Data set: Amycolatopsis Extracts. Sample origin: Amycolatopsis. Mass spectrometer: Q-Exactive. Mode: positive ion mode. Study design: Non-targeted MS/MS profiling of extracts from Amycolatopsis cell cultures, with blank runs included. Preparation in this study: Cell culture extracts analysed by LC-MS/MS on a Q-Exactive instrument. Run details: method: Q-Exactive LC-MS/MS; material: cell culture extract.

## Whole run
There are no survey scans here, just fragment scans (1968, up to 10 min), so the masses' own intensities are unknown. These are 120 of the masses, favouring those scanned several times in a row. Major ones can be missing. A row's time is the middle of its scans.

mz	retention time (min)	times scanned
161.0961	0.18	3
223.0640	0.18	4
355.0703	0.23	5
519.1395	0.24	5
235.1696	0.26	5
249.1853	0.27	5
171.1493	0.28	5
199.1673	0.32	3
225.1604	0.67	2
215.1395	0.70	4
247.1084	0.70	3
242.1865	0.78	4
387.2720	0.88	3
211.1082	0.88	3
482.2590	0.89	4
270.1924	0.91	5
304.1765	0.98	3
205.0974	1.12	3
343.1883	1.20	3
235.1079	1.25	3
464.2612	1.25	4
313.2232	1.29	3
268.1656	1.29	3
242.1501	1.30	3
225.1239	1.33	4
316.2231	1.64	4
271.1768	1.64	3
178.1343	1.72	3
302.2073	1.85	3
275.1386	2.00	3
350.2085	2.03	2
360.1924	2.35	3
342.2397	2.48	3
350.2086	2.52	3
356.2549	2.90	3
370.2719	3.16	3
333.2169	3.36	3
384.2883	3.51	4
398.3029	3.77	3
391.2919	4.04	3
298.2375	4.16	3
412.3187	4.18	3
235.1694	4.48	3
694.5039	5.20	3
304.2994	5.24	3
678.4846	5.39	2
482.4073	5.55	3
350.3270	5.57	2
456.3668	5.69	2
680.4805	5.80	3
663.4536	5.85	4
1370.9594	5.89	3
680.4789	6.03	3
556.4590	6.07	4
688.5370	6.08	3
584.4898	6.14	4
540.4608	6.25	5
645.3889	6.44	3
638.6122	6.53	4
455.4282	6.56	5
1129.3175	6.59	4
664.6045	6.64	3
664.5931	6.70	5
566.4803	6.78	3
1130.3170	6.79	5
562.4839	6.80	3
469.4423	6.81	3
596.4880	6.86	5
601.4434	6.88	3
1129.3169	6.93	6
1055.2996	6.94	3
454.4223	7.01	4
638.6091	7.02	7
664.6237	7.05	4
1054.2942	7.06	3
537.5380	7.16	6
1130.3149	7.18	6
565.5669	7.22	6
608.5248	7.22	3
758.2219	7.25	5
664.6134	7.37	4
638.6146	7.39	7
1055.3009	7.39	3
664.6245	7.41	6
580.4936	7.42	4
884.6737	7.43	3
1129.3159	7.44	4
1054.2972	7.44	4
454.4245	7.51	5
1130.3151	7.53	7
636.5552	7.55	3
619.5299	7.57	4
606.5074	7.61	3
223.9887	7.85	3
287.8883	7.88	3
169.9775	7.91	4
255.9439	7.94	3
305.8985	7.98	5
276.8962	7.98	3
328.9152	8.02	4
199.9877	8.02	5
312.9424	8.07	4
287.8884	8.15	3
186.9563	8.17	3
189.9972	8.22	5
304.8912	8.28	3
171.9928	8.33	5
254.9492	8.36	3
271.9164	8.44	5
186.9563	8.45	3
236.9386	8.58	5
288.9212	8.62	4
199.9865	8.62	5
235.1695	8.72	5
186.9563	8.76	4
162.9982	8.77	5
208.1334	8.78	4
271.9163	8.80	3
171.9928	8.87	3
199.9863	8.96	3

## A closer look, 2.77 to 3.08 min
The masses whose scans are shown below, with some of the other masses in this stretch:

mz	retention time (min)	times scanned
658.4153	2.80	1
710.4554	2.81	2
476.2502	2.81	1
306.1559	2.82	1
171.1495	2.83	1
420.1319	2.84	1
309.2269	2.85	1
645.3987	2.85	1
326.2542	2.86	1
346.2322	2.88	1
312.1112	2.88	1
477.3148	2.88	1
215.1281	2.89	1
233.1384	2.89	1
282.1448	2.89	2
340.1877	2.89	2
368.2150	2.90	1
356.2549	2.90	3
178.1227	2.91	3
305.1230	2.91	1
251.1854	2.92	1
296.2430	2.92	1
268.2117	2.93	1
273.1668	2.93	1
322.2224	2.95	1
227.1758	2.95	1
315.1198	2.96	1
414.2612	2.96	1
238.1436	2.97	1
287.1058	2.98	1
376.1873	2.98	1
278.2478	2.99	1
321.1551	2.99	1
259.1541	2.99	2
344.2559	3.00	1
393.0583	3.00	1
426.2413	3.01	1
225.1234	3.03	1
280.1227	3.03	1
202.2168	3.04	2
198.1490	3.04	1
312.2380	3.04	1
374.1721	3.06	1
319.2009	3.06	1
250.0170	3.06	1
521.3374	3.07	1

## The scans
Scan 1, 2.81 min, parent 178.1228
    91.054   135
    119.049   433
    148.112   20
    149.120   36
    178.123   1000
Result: The ion is C11H16NO+.
Peaks: 91.054 C7H7+ (loss of C4H9NO) | 119.049 C8H7O+ (loss of C3H9N) | 148.112 C10H14N+ (loss of CH2O) | 178.123 precursor

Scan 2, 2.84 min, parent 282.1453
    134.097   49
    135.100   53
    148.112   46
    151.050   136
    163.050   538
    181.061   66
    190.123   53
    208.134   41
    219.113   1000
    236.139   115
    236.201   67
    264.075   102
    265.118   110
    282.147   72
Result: C13H20N3O4+; most likely C13H19N3O4 as [M+H]+. No structure assigned.
Peaks: 134.097 C9H12N+ | 148.112 C10H14N+ | 151.050 C7H7N2O2+ | 163.050 C8H7N2O2+ | 181.061 C8H9N2O3+ | 190.123 C12H16NO+ (loss of CH4N2O3) | 208.134 C12H18NO2+ (loss of CH2N2O2) | 219.113 C12H15N2O2+ (loss of CH5NO2) | 236.139 C12H18N3O2+ (loss of CH2O2) | 265.118 C13H17N2O4+ (loss of NH3) | 282.147 precursor

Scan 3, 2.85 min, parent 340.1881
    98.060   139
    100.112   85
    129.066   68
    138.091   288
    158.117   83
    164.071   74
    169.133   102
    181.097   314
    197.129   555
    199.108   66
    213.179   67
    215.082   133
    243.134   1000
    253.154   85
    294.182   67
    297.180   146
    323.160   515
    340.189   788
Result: The ion is C16H26N3O5+.
Peaks: 98.060 C5H8NO+ | 100.112 C6H14N+ | 129.066 C5H9N2O2+ | 138.091 C8H12NO+ | 158.117 C8H16NO2+ | 164.071 C9H10NO2+ | 169.133 C9H17N2O+ | 181.097 C9H13N2O2+ | 197.129 C10H17N2O2+ | 199.108 C9H15N2O3+ | 243.134 C11H19N2O4+ (loss of C5H7NO) | 253.154 C13H21N2O3+ (loss of C3H5NO2) | 294.182 C15H24N3O3+ (loss of CH2O2) | 297.180 C15H25N2O4+ (loss of HNCO) | 323.160 C16H23N2O5+ (loss of NH3) | 340.189 precursor

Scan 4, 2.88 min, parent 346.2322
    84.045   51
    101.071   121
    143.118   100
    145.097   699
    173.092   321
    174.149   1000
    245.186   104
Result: C16H32N3O5+; most likely C16H31N3O5 as [M+H]+. No structure assigned. Likely class: Polypeptides.
Peaks: 84.045 C4H6NO+ | 101.071 C4H9N2O+ | 143.118 C7H15N2O+ | 145.097 C6H13N2O2+ | 173.092 C7H13N2O3+ | 174.149 C9H20NO2+ | 245.186 C12H25N2O3+

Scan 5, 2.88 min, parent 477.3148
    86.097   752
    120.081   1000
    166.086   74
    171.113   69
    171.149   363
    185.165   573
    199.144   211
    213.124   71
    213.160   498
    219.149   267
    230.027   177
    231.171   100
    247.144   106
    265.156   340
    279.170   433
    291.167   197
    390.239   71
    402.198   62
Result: Fragments with one fitting formula: 120.081 C8H10N+, 86.097 C5H12N+. Candidate ion formulas, none certain: C27H45N2O3S+ 0.41. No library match.

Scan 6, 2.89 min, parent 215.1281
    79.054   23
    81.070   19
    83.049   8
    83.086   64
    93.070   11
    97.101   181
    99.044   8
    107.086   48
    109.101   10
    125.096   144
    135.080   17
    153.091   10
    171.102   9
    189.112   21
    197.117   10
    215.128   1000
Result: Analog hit: Azelaic acid | O=C(O)CCCCCCCC(=O)O | [M+H]+ | delta +26.0157 | +C2H2. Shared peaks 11, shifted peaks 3. Ion C11H19O4+, neutral C11H18O4. Most simply C2H2 more (two carbons and a double bond), position undetermined. Treat the relationship as a lead only.
Peaks: 79.054 C6H7+ | 81.070 C6H9+ | 83.049 C5H7O+ | 83.086 C6H11+ | 93.070 C7H9+ | 97.101 C7H13+ | 99.044 C5H7O2+ | 107.086 C8H11+ | 109.101 C8H13+ | 125.096 C8H13O+ (loss of C3H6O3) | 135.080 C9H11O+ | 153.091 C9H13O2+ (loss of C2H6O2) | 171.102 C9H15O3+ (loss of C2H4O) | 189.112 C9H17O4+ (loss of C2H2) | 197.117 C11H17O3+ (loss of H2O) | 215.128 precursor

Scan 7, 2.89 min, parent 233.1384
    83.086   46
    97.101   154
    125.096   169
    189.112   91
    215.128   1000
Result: C11H21O5+; most likely C11H20O5 as [M+H]+. No structure assigned.
Ranked candidates for C11H20O5 [M+H]+: 9-(2-hydroxyethoxy)-9-oxononanoic acid, O=C(O)CCCCCCCC(=O)OCCO (in silico) 0.19 | none of these 0.81
Peaks: 83.086 C6H11+ | 97.101 C7H13+ | 125.096 C8H13O+ | 189.112 C9H17O4+ (loss of C2H4O) | 215.128 C11H19O4+ (loss of H2O)

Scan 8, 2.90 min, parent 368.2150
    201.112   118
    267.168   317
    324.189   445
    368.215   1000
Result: Appears at about the same time as scan 4, and together they fit one molecule, C16H31N3O5, as [M+H]+ there and [M+Na]+ here. The ion is then C16H31N3NaO5+.
Ranked candidates for C16H31N3O5 [M+Na]+: Thr-Leu-Leu, CC(C)CC(NC(=O)C(CC(C)C)NC(=O)C(N)C(C)O)C(=O)O 0.05 | Thr-Ile-Ile, CCC(C)C(NC(=O)C(NC(=O)C(N)C(C)O)C(C)CC)C(=O)O 0.03 | CCC(C)C(NC(=O)C(N)C(C)O)C(=O)NC(C(=O)OC)C(C)C (in silico) 0.03 | none of these 0.89
Peaks: 201.112 C10H17O4+ | 267.168 C12H24N2NaO3+ | 324.189 C14H27N3NaO4+ (loss of C2H4O) | 368.215 precursor

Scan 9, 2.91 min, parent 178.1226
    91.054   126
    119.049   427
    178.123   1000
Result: The ion is C11H16NO+.
Peaks: 91.054 C7H7+ (loss of C4H9NO) | 119.049 C8H7O+ (loss of C3H9N) | 178.123 precursor

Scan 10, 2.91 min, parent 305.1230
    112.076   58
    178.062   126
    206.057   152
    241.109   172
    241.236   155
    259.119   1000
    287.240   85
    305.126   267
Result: C14H17N4O4+; most likely C14H16N4O4 as [M+H]+. No structure assigned.
Ranked candidates for C14H16N4O4 [M+H]+: Cc1nc2ccc(C(=O)NC(C(=O)O)C(C)C)nc2c(=O)[nH]1 (in silico) 0.10 | none of these 0.90
Peaks: 112.076 C6H10NO+ | 178.062 C8H8N3O2+ | 206.057 C9H8N3O3+ (loss of C5H9NO) | 241.109 C13H13N4O+ (loss of CH2O2 + H2O) | 259.119 C13H15N4O2+ (loss of CH2O2) | 305.126 precursor

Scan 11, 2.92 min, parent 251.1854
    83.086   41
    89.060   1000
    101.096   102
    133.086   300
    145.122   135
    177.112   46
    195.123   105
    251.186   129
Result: Tetraethyleneglycol monobutyl ether, C12H26O5, [M+H]+, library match (level 2). SMILES CCCCOCCOCCOCCOCCO.
Peaks: 83.086 C6H11+ | 89.060 C4H9O2+ | 101.096 C6H13O+ | 133.086 C6H13O3+ | 145.122 C8H17O2+ | 177.112 C8H17O4+ (loss of C4H10O) | 195.123 C8H19O5+ (loss of C4H8) | 251.186 precursor

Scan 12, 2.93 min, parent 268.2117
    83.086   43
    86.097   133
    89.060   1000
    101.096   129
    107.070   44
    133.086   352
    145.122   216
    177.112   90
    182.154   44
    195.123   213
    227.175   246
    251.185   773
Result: Comes out with scan 11, and the two masses fit one molecule, C12H26O5, as [M+H]+ there and [M+NH4]+ here. C12H26O5, seen as [M+NH4]+; assigned to Tetraethyleneglycol monobutyl ether, CCCCOCCOCCOCCOCCO.
Ranked candidates for C12H26O5 [M+NH4]+: Tetraethyleneglycol monobutyl ether, CCCCOCCOCCOCCOCCO 0.91 | none of these 0.09
Peaks: 83.086 C6H11+ | 89.060 C4H9O2+ | 101.096 C6H13O+ | 107.070 C4H11O3+ | 133.086 C6H13O3+ | 145.122 C8H17O2+ | 182.154 C11H20NO+ | 195.123 C8H19O5+ (loss of C4H11N) | 251.185 C12H27O5+ (loss of NH3)

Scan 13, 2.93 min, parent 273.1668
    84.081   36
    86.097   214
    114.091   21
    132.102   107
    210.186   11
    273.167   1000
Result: Elutes with scan 11, and the two masses fit one molecule, C12H26O5, as [M+H]+ there and [M+Na]+ here. From this scan alone: Fragments with one fitting formula: 114.091 C6H12NO+, 86.097 C5H12N+. Formula: undetermined. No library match.

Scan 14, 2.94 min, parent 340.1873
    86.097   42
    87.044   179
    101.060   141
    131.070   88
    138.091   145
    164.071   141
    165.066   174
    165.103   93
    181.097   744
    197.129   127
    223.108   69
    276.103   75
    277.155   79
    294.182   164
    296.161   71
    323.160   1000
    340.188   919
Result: C16H26N3O5+; most likely C16H25N3O5 as [M+H]+. No structure assigned.
Peaks: 86.097 C5H12N+ | 87.044 C4H7O2+ | 101.060 C5H9O2+ | 131.070 C6H11O3+ | 138.091 C8H12NO+ | 164.071 C9H10NO2+ | 165.066 C8H9N2O2+ | 165.103 C9H13N2O+ | 181.097 C9H13N2O2+ | 197.129 C10H17N2O2+ | 223.108 C11H15N2O3+ | 277.155 C15H21N2O3+ (loss of CH5NO2) | 294.182 C15H24N3O3+ (loss of CH2O2) | 296.161 C14H22N3O4+ (loss of C2H4O) | 323.160 C16H23N2O5+ (loss of NH3) | 340.188 precursor

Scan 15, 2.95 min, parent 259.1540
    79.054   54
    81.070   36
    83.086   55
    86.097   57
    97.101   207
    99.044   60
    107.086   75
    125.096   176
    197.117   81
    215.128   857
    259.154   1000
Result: [M+H]+ of C13H22O5; best candidate, uncertain: 1,4,7-trioxacyclohexadecane-8,16-dione, O=C1CCCCCCCC(=O)OCCOCCO1.
Ranked candidates: 1,4,7-trioxacyclohexadecane-8,16-dione, O=C1CCCCCCCC(=O)OCCOCCO1 as [M+H]+ 0.55 | 9-[2-(2-hydroxyethoxy)ethoxy]-9-oxononanoic acid, O=C(O)CCCCCCCC(=O)OCCOCCO as [M+H-H2O]+ 0.05 | bis(2-hydroxyethyl) nonanedioate, O=C(CCCCCCCC(=O)OCCO)OCCO as [M+H-H2O]+ 0.04 | none of these 0.36
Peaks: 79.054 C6H7+ | 81.070 C6H9+ | 83.086 C6H11+ | 97.101 C7H13+ | 99.044 C5H7O2+ | 107.086 C8H11+ | 125.096 C8H13O+ | 197.117 C11H17O3+ (loss of C2H6O2) | 215.128 C11H19O4+ (loss of C2H4O) | 259.154 precursor

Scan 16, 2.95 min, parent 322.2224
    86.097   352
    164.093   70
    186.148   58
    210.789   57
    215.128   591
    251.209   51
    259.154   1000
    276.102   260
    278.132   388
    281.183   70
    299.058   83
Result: Fragments with one fitting formula: 164.093 C7H10N5+, 86.097 C5H12N+. Formula: undetermined. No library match.

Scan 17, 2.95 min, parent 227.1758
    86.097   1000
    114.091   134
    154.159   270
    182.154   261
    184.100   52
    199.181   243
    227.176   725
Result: [M+H]+ of C12H22N2O2; a weak lead is Cyclo(L-leucyl-leucyl), CC(C)CC1NC(=O)C(CC(C)C)NC1=O or something close to it.
Peaks: 86.097 C5H12N+ | 114.091 C6H12NO+ | 154.159 C10H20N+ (loss of C2H3NO2) | 182.154 C11H20NO+ (loss of CH3NO) | 199.181 C11H23N2O+ (loss of CO) | 227.176 precursor

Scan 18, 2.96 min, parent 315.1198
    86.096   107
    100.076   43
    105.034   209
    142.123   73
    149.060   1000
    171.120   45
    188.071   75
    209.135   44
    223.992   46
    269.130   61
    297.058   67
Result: Fragments with one fitting formula: 142.123 C8H16NO+, 86.096 C5H12N+. Candidate ion formulas, none certain: C14H23N2O2S2+ 0.24; C13H19N2O7+ 0.09. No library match.

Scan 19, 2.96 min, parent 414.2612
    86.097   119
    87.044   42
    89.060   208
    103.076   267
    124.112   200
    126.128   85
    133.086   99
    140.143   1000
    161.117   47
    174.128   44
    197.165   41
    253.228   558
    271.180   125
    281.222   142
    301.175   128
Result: Fragments with one fitting formula: 140.143 C9H18N+, 126.128 C8H16N+, 124.112 C8H14N+, 103.076 C5H11O2+, 89.060 C4H9O2+, 86.097 C5H12N+. Candidate ion formulas, none certain: C20H36N3O6+ 0.08. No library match.

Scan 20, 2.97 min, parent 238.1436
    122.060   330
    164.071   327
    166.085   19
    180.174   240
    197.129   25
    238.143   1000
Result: C13H20NO3+; most likely C13H19NO3 as [M+H]+. No structure assigned.
Ranked candidates for C13H19NO3 [M+H]+: tert-butyl 4-acetyl-3,5-dimethyl-1H-pyrrole-2-carboxylate, CC(=O)c1c(C)[nH]c(C(=O)OC(C)(C)C)c1C 0.10 | none of these 0.90
Peaks: 122.060 C7H8NO+ | 164.071 C9H10NO2+ (loss of C4H10O) | 238.143 precursor

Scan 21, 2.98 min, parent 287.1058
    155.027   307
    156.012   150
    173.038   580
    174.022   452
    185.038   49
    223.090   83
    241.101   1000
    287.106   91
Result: Formula C12H18N2O4S ([M+H]+), rings plus double bonds: 5. No structure assigned.
Peaks: 155.027 C6H7N2OS+ | 156.012 C6H6NO2S+ | 173.038 C6H9N2O2S+ | 174.022 C6H8NO3S+ | 185.038 C7H9N2O2S+ | 223.090 C11H15N2OS+ (loss of CH2O2 + H2O) | 241.101 C11H17N2O2S+ (loss of CH2O2) | 287.106 precursor

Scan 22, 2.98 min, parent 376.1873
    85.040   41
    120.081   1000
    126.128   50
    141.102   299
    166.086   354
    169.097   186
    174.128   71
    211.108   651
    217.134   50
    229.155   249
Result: C19H26N3O5+; most likely C19H25N3O5 as [M+H]+. No structure assigned.
Ranked candidates for C19H25N3O5 [M+H]+: CC(C)CC1NC(=O)C(CC(=O)NC(Cc2ccccc2)C(=O)O)NC1=O (in silico) 0.22 | none of these 0.78
Peaks: 85.040 C3H5N2O+ | 120.081 C8H10N+ | 126.128 C8H16N+ | 141.102 C7H13N2O+ | 166.086 C9H12NO2+ | 169.097 C8H13N2O2+ | 174.128 C12H16N+ | 211.108 C10H15N2O3+ | 217.134 C13H17N2O+ | 229.155 C11H21N2O3+

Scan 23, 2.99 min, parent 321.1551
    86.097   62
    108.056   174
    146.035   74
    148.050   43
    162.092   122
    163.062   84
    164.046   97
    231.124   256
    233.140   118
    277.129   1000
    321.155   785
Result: Fragments with one fitting formula: 108.056 C5H6N3+, 86.097 C5H12N+. Candidate ion formulas, none certain: C15H21N4O4+ 0.11. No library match.

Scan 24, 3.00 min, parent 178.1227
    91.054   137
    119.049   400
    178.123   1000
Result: The ion is C11H16NO+.
Peaks: 91.054 C7H7+ (loss of C4H9NO) | 119.049 C8H7O+ (loss of C3H9N) | 178.123 precursor

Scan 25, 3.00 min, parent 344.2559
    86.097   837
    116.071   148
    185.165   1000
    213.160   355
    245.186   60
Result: [M+H]+ of C17H33N3O4; a weak lead is Val-Leu-Ile, CCC(C)C(NC(=O)C(CC(C)C)NC(=O)C(N)C(C)C)C(=O)O or something close to it.
Peaks: 86.097 C5H12N+ | 116.071 C5H10NO2+ | 185.165 C10H21N2O+ | 213.160 C11H21N2O2+ | 245.186 C12H25N2O3+ (loss of C5H9NO)

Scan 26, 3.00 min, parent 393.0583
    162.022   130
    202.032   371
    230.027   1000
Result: Candidate ion formulas, none certain: C17H17N2O5S2+ 0.19. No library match.

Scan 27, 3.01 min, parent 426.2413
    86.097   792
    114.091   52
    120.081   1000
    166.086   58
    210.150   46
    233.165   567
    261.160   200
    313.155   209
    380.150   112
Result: C24H32N3O4+; most likely C24H31N3O4 as [M+H]+. No structure assigned.
Ranked candidates for C24H31N3O4 [M+H]+: Phe-Leu-Phe, CC(C)CC(NC(=O)C(N)Cc1ccccc1)C(=O)NC(Cc1ccccc1)C(=O)O 0.25 | Leu-Phe-Phe, CC(C)CC(N)C(=O)NC(Cc1ccccc1)C(=O)NC(Cc1ccccc1)C(=O)O 0.14 | Phe-Phe-Leu, CC(C)CC(NC(=O)C(Cc1ccccc1)NC(=O)C(N)Cc1ccccc1)C(=O)O 0.04 | Phe-Ile-Phe, CCC(C)C(NC(=O)C(N)Cc1ccccc1)C(=O)NC(Cc1ccccc1)C(=O)O 0.03 | none of these 0.54
Peaks: 86.097 C5H12N+ | 114.091 C6H12NO+ | 120.081 C8H10N+ | 166.086 C9H12NO2+ | 210.150 C12H20NO2+ | 233.165 C14H21N2O+ | 261.160 C15H21N2O2+ | 313.155 C18H21N2O3+

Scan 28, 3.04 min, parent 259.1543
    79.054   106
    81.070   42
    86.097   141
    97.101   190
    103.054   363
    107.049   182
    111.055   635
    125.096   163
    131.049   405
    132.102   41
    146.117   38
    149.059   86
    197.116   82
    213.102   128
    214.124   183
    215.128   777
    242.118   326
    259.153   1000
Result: Neutral losses: C6H10O5 to 97.101. Fragments with one fitting formula: 125.096 C8H13O+, 111.055 C5H7N2O+, 97.101 C7H13+, 86.097 C5H12N+, 81.070 C6H9+, 79.054 C6H7+. Formula: undetermined. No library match.

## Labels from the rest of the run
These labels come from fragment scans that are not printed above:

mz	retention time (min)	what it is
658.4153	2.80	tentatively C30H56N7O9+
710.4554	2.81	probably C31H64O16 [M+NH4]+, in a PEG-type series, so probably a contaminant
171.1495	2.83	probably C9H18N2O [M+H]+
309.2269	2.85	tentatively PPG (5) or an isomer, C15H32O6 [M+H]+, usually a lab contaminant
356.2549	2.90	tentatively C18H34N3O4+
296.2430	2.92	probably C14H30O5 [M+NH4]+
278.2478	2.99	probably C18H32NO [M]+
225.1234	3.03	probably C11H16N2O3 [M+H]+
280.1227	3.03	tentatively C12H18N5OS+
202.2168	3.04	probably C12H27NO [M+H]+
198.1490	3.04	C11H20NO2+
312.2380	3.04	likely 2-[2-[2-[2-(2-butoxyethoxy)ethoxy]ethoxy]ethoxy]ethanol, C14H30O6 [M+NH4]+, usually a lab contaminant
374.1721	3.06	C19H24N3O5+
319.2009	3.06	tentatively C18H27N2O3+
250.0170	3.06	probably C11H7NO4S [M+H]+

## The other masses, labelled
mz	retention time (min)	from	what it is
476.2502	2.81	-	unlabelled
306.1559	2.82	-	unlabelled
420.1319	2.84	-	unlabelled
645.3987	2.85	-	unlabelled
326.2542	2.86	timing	probably [M+NH4]+ of the molecule that gives 309.2269 (tentatively PPG (5) or an isomer), usually a lab contaminant
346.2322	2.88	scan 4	probably C16H31N3O5 [M+H]+
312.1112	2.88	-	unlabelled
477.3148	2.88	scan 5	unlabelled
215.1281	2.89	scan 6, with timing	probably [M+H-H2O]+ of the molecule that gives 233.1384 (C11H20O5)
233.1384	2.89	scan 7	probably C11H20O5 [M+H]+
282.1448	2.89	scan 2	probably C13H19N3O4 [M+H]+
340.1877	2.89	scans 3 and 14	probably C16H25N3O5 [M+H]+
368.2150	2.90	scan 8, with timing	probably [M+Na]+ of the molecule that gives 346.2322 (C16H31N3O5)
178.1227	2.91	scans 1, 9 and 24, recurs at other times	C11H16NO+ (perhaps background, or a peak's tail)
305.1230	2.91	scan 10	probably C14H16N4O4 [M+H]+
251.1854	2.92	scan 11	putatively Tetraethyleneglycol monobutyl ether, C12H26O5 [M+H]+, usually a lab contaminant
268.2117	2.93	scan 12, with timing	probably [M+NH4]+ of the molecule that gives 251.1854 (putatively Tetraethyleneglycol monobutyl ether), usually a lab contaminant
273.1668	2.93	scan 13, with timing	probably [M+Na]+ of the molecule that gives 251.1854 (putatively Tetraethyleneglycol monobutyl ether), usually a lab contaminant
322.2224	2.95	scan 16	unlabelled
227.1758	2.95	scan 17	tentatively Cyclo(L-leucyl-leucyl) or an isomer, C12H22N2O2 [M+H]+
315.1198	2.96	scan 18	unlabelled
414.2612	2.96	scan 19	unlabelled
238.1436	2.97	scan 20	probably C13H19NO3 [M+H]+
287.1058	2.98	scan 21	probably C12H18N2O4S [M+H]+
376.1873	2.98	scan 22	probably C19H25N3O5 [M+H]+
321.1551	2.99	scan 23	unlabelled
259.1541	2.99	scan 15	tentatively 1,4,7-trioxacyclohexadecane-8,16-dione, C13H22O5 [M+H]+, usually a lab contaminant
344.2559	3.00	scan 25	tentatively Val-Leu-Ile or an isomer, C17H33N3O4 [M+H]+
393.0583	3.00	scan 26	unlabelled
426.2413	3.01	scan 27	probably C24H31N3O4 [M+H]+
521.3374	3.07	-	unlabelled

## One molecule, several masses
- At 2.85 min, 2 masses probably come from one molecule, tentatively PPG (5) or an isomer (C15H32O6), usually a lab contaminant: 309.2269 [M+H]+ and 326.2542 [M+NH4]+.
- At 2.88 min, 2 masses probably come from one molecule, C16H31N3O5: 346.2322 [M+H]+ and 368.2150 [M+Na]+.
- At 2.89 min, 2 masses probably come from one molecule, C11H20O5: 233.1384 [M+H]+ and 215.1281 [M+H-H2O]+.
- At 2.92 min, 3 masses probably come from one molecule, putatively Tetraethyleneglycol monobutyl ether (C12H26O5), usually a lab contaminant: 251.1854 [M+H]+, 273.1668 [M+Na]+ and 268.2117 [M+NH4]+.